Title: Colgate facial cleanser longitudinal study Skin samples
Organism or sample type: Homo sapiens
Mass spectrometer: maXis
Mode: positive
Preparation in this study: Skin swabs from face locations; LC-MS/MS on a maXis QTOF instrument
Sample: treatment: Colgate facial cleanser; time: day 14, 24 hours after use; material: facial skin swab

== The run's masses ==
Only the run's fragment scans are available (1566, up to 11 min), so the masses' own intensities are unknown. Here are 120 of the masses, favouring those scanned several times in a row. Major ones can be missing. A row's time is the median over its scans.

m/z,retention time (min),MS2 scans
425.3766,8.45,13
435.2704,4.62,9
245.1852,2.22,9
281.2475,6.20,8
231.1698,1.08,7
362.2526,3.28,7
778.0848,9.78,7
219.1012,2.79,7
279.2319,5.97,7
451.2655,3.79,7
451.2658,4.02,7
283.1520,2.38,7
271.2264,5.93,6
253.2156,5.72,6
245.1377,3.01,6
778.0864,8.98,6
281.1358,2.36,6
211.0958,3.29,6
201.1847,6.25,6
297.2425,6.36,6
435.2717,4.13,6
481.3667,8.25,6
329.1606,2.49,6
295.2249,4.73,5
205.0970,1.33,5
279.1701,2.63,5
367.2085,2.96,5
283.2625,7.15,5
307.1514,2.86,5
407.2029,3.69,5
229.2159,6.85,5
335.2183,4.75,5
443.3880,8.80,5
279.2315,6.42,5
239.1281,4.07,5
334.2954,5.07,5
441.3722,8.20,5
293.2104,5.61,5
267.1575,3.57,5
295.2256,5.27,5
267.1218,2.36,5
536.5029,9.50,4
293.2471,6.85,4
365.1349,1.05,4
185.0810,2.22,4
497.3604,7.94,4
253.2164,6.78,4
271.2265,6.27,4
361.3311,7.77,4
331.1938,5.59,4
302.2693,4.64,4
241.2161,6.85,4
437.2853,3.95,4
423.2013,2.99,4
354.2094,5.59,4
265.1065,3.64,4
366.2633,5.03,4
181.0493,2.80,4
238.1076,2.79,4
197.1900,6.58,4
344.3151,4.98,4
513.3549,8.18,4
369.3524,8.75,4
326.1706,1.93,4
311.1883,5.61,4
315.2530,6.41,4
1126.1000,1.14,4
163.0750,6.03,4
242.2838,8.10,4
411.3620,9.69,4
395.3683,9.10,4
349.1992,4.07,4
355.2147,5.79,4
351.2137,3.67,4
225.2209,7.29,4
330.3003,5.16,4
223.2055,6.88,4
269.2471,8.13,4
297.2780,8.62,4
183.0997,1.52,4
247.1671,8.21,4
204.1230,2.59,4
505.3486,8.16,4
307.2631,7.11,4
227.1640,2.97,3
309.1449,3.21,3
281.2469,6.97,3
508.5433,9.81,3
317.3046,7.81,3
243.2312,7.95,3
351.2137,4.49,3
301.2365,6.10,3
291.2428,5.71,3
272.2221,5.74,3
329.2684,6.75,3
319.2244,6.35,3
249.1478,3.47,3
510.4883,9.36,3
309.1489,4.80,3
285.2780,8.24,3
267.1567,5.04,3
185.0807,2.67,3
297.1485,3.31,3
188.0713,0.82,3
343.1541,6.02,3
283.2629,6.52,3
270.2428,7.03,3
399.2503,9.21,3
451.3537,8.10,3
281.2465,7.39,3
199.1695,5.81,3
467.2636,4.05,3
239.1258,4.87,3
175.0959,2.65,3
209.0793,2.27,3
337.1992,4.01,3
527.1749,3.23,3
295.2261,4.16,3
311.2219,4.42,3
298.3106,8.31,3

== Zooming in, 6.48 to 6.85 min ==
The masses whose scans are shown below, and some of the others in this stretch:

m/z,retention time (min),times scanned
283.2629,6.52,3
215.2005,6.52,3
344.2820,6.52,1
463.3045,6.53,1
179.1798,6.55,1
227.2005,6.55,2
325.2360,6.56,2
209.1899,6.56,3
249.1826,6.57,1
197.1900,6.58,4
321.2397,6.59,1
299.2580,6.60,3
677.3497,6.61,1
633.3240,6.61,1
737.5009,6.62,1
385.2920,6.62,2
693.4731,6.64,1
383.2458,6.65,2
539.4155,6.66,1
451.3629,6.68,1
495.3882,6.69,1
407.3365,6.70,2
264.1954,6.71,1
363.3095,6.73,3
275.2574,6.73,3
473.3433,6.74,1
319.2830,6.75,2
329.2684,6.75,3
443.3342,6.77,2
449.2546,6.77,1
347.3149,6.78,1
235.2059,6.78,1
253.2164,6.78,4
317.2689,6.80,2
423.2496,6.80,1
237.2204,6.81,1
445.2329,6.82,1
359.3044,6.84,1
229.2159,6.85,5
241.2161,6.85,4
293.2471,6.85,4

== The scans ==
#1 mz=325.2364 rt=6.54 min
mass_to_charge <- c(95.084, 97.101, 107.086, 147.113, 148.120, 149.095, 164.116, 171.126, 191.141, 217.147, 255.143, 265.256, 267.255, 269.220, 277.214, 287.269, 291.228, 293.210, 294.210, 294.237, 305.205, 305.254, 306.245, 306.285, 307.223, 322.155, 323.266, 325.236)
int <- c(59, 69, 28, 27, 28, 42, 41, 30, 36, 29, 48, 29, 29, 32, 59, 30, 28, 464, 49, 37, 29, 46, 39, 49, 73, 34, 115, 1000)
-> Fragments: 293.210 C18H29O3+, 277.214 C18H29O2+, 97.101 C7H13+, 95.084 C7H11+. Tentative composition C19H33O4+. Confidence 0.84.

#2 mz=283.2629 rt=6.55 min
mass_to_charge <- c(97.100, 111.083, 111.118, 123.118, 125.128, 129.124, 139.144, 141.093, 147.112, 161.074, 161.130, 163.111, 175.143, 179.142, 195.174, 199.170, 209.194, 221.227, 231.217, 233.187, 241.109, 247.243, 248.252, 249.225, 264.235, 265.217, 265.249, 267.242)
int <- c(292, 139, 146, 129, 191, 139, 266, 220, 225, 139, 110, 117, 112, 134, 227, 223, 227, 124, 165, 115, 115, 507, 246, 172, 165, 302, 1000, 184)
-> Fragments: 247.243 C18H31+, 199.170 C12H23O2+, 195.174 C13H23O+. The ion is C18H35O2+. Much of the strong signal is not assigned to this ion.

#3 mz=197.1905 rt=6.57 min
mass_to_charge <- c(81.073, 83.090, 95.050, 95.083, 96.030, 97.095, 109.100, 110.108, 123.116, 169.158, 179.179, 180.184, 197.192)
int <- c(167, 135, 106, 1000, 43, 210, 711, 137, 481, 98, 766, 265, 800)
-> Mass differences fit H2O to 179.179.

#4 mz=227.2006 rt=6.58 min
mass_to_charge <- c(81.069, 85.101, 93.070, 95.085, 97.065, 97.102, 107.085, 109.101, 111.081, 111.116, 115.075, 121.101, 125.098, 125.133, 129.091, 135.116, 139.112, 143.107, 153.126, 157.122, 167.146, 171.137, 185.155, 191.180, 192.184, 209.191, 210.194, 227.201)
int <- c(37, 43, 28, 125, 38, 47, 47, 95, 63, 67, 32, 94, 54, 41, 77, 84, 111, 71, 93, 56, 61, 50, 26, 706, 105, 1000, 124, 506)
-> Assigned ions: 209.191 C14H25O+, 191.180 C14H23+. Tentatively delta-Tetradecalactone, CCCCCCCCCC1CCCC(=O)O1 or a related isomer (C14H26O2, [M+H]+). Confidence 0.51.
Possible structures for C14H26O2 [M+H]+ (probability): delta-Tetradecalactone, CCCCCCCCCC1CCCC(=O)O1 0.36; gamma-Tetradecalactone, CCCCCCCCCCC1CCC(=O)O1 0.07; 8-heptyloxocan-2-one, CCCCCCCC1CCCCCC(=O)O1 0.04; other 0.53

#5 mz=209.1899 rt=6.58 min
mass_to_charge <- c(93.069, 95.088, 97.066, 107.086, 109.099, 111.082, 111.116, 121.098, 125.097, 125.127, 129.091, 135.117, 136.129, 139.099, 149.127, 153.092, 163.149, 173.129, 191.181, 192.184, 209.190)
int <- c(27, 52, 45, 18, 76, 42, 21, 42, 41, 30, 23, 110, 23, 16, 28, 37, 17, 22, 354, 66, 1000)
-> Elutes with scan 4, and the two masses fit one molecule, C14H26O2, as [M+H]+ there and [M+H-H2O]+ here. The ion is then C14H25O+.

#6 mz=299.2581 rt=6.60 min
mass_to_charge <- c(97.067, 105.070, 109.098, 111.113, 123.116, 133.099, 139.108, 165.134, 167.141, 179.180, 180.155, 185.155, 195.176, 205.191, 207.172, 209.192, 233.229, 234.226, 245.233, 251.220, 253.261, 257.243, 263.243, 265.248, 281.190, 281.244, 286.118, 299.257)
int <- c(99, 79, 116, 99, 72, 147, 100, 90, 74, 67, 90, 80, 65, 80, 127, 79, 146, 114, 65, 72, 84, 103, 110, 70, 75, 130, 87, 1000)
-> Peaks explained: 185.155 C11H21O2+, 105.070 C8H9+. The ion is C18H35O3+.

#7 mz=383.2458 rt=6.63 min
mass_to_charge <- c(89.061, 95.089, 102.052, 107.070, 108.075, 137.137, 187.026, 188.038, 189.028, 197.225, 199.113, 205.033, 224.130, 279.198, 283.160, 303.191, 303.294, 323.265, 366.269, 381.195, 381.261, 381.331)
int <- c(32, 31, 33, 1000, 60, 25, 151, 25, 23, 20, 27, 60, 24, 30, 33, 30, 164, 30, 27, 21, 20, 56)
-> Tentatively 2-(2-tetradecoxyethoxy)ethyl hydrogen sulfate, CCCCCCCCCCCCCCOCCOCCOS(=O)(=O)O or a related isomer (C18H38O6S, [M+H]+). Confidence 0.60. Likely class: Organic sulfuric acids and derivatives. A better scan would help confirm this.

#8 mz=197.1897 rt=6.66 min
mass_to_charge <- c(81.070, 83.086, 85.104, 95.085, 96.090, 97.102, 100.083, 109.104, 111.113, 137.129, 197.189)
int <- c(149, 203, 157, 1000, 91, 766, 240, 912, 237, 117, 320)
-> The ion is C13H25O+. A better scan would help confirm this. Confidence 0.98.

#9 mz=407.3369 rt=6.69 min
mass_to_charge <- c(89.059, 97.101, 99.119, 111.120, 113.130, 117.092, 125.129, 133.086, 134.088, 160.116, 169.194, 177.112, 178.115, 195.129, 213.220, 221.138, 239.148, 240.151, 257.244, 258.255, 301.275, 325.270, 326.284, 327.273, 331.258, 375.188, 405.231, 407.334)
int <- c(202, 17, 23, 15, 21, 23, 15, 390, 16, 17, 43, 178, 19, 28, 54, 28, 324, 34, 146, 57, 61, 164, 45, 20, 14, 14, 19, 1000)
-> Assigned product ions: 239.148 C10H23O6+, 169.194 C12H25+, 117.092 C6H13O2+. Level 3: C22H46O6 | [M+H]+ | Laureth-5 or isomer | CCCCCCCCCCCCOCCOCCOCCOCCOCCO Chain, branch and double-bond positions are not determined. (Organooxygen compounds)

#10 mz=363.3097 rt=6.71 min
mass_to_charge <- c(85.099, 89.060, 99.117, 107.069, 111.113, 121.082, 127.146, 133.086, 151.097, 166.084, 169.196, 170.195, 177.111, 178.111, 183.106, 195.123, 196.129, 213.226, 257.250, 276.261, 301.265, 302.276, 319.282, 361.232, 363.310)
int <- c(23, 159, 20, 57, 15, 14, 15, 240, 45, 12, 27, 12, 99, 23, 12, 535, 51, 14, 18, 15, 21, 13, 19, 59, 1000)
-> Fragments: 319.282 C18H39O4+, 195.123 C8H19O5+, 169.196 C12H25+, 151.097 C6H15O4+. Tentative: 3,6,9,12-Tetraoxatetracosan-1-ol (C20H42O5, [M+H]+), C(CO)OCCOCCOCCOCCCCCCCCCCCC, or a close isomer. Chain, branch and double-bond positions are not determined.

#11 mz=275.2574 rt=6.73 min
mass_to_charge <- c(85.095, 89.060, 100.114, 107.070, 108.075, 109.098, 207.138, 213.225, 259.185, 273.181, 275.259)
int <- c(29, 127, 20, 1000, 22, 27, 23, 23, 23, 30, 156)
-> Ion C16H35O3+, likely [M+H]+ of C16H34O3; structure open. Confidence 0.83. Likely class: Organooxygen compounds. A better scan would help confirm this.
Possible structures for C16H34O3 [M+H]+ (probability): 2-(2-dodecoxyethoxy)ethanol, CCCCCCCCCCCCOCCOCCO 0.37; other 0.63

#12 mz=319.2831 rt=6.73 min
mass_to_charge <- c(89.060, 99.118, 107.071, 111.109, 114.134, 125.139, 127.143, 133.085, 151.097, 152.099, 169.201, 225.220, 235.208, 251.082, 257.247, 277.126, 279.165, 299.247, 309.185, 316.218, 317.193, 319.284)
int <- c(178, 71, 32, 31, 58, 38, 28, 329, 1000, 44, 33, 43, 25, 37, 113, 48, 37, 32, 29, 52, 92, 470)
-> Peaks explained: 257.247 C16H33O2+, 151.097 C6H15O4+, 99.118 C7H15+. Ion C18H39O4+, likely [M+H]+ of C18H38O4; structure open. Confidence 0.93. Likely class: Organooxygen compounds.

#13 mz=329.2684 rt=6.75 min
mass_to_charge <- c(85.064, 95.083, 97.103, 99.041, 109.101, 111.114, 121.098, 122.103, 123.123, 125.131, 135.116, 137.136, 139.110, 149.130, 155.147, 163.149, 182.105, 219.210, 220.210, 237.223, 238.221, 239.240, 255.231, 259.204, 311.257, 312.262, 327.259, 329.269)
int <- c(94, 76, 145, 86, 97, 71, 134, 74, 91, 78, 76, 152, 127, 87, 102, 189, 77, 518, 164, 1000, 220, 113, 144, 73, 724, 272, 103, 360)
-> Ion C19H37O4+, likely [M+H]+ of C19H36O4; structure open. A better scan would help confirm this. Confidence 0.82.

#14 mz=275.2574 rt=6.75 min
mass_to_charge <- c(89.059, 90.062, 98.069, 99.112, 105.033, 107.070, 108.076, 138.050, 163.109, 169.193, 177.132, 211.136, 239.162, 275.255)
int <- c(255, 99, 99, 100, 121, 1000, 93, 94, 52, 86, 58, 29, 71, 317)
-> Tentatively 2-(2-dodecoxyethoxy)ethanol, CCCCCCCCCCCCOCCOCCO or a related isomer (C16H34O3, [M+H]+). A better scan would help confirm this. Confidence 0.62.

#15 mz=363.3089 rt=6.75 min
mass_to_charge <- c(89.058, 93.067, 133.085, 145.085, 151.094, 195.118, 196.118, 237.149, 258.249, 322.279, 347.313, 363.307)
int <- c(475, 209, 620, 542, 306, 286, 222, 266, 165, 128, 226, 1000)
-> Tentatively 3,6,9,12-Tetraoxatetracosan-1-ol, CCCCCCCCCCCCOCCOCCOCCOCCO or a related isomer (C20H42O5, [M+H]+).

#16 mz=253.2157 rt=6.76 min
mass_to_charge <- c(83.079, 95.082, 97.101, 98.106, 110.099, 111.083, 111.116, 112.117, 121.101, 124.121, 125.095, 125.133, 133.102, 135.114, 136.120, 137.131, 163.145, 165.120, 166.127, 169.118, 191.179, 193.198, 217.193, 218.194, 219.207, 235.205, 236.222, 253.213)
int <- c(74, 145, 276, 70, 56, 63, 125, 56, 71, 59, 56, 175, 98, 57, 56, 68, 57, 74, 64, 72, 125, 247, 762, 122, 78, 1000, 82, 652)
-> Tentative formulas, best first: C16H29O2+, score 0.94. Top candidate: [M+H]+ of C16H28O2. Assuming C16H29O2+: fragments: 235.205 C16H27O+, 217.193 C16H25+, 125.133 C9H17+, 97.101 C7H13+. Mass differences fit H2O to 235.205.

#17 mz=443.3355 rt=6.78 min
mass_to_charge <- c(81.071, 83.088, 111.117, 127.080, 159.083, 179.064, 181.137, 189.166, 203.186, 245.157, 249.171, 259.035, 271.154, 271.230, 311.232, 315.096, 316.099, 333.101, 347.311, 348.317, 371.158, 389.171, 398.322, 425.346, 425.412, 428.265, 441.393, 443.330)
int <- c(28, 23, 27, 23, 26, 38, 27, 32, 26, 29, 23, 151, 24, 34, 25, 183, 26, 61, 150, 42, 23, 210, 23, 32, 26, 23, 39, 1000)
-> Low-mass fragments fit 111.117 C8H15+, 81.071 C6H9+.

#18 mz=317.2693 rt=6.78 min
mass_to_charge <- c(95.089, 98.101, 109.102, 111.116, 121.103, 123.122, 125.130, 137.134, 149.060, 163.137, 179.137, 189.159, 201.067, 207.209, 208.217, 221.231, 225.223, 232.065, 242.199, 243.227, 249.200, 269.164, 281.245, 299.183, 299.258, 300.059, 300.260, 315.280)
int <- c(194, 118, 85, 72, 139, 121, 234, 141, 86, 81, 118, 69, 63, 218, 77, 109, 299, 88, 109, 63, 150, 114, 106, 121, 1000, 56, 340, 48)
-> Assigned product ions: 299.258 C18H35O3+, 111.116 C8H15+. Ion C18H37O4+, likely [M+H]+ of C18H36O4; structure open. Much of the strong signal is not assigned to this ion.

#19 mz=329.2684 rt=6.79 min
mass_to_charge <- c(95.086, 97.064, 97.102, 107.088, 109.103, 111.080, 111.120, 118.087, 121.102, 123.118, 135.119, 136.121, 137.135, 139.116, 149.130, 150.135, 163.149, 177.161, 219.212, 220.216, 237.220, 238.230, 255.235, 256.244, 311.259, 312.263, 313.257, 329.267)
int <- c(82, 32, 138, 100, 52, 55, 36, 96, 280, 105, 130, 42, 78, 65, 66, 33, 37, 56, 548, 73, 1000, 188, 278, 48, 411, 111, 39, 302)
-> Assigned ions: 237.220 C16H29O+, 219.212 C16H27+. Likely the lipid MG 16:1 (C19H36O4, [M+H]+). Confidence 0.77.

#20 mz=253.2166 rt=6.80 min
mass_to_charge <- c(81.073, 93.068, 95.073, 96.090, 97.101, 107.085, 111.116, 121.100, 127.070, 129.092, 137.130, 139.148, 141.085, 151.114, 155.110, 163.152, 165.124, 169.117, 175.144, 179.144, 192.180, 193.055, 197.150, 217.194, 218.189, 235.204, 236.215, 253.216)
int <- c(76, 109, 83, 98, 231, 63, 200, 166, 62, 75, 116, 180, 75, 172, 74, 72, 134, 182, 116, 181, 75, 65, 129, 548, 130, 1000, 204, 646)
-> Ion C16H29O2+, likely [M+H]+ of C16H28O2; structure open. A better scan would help confirm this. Confidence 0.77.

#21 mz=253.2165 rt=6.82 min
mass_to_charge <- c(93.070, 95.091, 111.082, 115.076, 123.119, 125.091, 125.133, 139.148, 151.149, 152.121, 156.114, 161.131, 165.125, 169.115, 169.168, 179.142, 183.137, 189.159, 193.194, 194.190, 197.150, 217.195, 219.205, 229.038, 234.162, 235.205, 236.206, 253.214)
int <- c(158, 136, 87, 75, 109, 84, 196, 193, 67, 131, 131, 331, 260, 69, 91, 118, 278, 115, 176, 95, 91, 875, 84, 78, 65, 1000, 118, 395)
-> Fragment formulas: 235.205 C16H27O+, 217.195 C16H25+, 183.137 C11H19O2+, 125.133 C9H17+. Ion C16H29O2+, likely [M+H]+ of C16H28O2; structure open. Confidence 0.95.
Possible structures for C16H28O2 [M+H]+ (probability): 12-pentyl-1-oxacyclododec-7-en-2-one, CCCCCC1CCCC=CCCCCC(=O)O1 0.37; 14-ethyl-11-methylidene-oxacyclotetradecan-2-one, C=C1CCCCCCCCC(=O)OC(CC)CC1 0.11; 15-ethyl-1-oxacyclopentadec-10-en-2-one, CCC1CCCC=CCCCCCCCC(=O)O1 0.09; other 0.43

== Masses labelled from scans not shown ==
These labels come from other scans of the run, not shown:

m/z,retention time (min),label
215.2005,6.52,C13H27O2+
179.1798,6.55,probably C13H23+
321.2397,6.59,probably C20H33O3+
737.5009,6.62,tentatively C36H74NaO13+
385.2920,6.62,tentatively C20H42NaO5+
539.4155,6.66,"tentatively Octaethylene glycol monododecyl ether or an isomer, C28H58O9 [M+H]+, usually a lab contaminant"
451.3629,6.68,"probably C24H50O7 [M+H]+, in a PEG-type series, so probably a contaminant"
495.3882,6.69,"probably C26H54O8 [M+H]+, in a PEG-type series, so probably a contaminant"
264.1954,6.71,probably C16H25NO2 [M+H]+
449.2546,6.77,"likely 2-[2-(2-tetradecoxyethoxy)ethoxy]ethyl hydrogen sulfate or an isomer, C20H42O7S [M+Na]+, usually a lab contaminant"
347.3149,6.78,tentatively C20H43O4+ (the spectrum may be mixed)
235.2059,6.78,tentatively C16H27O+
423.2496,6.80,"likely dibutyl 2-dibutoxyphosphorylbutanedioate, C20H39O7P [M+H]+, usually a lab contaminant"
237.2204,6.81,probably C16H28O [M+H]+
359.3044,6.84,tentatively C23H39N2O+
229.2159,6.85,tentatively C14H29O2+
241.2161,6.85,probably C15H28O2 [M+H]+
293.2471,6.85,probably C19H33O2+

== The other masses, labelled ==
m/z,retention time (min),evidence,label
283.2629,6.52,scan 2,probably C18H35O2+ (the spectrum may be mixed)
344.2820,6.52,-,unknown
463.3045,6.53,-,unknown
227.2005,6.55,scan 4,"tentatively delta-Tetradecalactone or an isomer, C14H26O2 [M+H]+"
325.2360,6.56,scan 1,tentatively C19H33O4+
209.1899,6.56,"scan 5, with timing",probably [M+H-H2O]+ of the molecule that gives 227.2005 (tentatively delta-Tetradecalactone or an isomer)
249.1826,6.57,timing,probably [M+Na]+ of the molecule that gives 227.2005 (tentatively delta-Tetradecalactone or an isomer)
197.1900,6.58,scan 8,probably C13H25O+
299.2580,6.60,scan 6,probably C18H35O3+
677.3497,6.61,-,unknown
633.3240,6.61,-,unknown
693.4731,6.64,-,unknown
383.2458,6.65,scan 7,"tentatively 2-(2-tetradecoxyethoxy)ethyl hydrogen sulfate or an isomer, C18H38O6S [M+H]+, usually a lab contaminant"
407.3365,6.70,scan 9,"tentatively Laureth-5 or an isomer, C22H46O6 [M+H]+, usually a lab contaminant"
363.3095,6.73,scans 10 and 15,"tentatively 3,6,9,12-Tetraoxatetracosan-1-ol or an isomer, C20H42O5 [M+H]+, usually a lab contaminant"
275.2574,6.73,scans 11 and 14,"tentatively 2-(2-dodecoxyethoxy)ethanol or an isomer, C16H34O3 [M+H]+, usually a lab contaminant"
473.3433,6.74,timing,"probably [M+Na]+ of the molecule that gives 451.3629 (C24H50O7), in a PEG-type series, so probably a contaminant"
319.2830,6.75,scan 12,"probably C18H38O4 [M+H]+, in a PEG-type series, so probably a contaminant"
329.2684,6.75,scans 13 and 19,"likely MG 16:1, C19H36O4 [M+H]+"
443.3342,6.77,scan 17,unknown
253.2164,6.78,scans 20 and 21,probably C16H28O2 [M+H]+
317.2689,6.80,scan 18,probably C18H36O4 [M+H]+ (the spectrum may be mixed)
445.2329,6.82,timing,"probably [M+Na]+ of the molecule that gives 423.2496 (likely dibutyl 2-dibutoxyphosphorylbutanedioate), usually a lab contaminant"

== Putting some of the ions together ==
- At 6.55 min, 3 masses probably come from one molecule, tentatively delta-Tetradecalactone or an isomer (C14H26O2): 227.2005 [M+H]+, 249.1826 [M+Na]+ and 209.1899 [M+H-H2O]+.
- At 6.68 min, 2 masses probably come from one molecule, C24H50O7, in a PEG-type series, so probably a contaminant: 451.3629 [M+H]+ and 473.3433 [M+Na]+.
- At 6.80 min, 2 masses probably come from one molecule, likely dibutyl 2-dibutoxyphosphorylbutanedioate (C20H39O7P), usually a lab contaminant: 423.2496 [M+H]+ and 445.2329 [M+Na]+.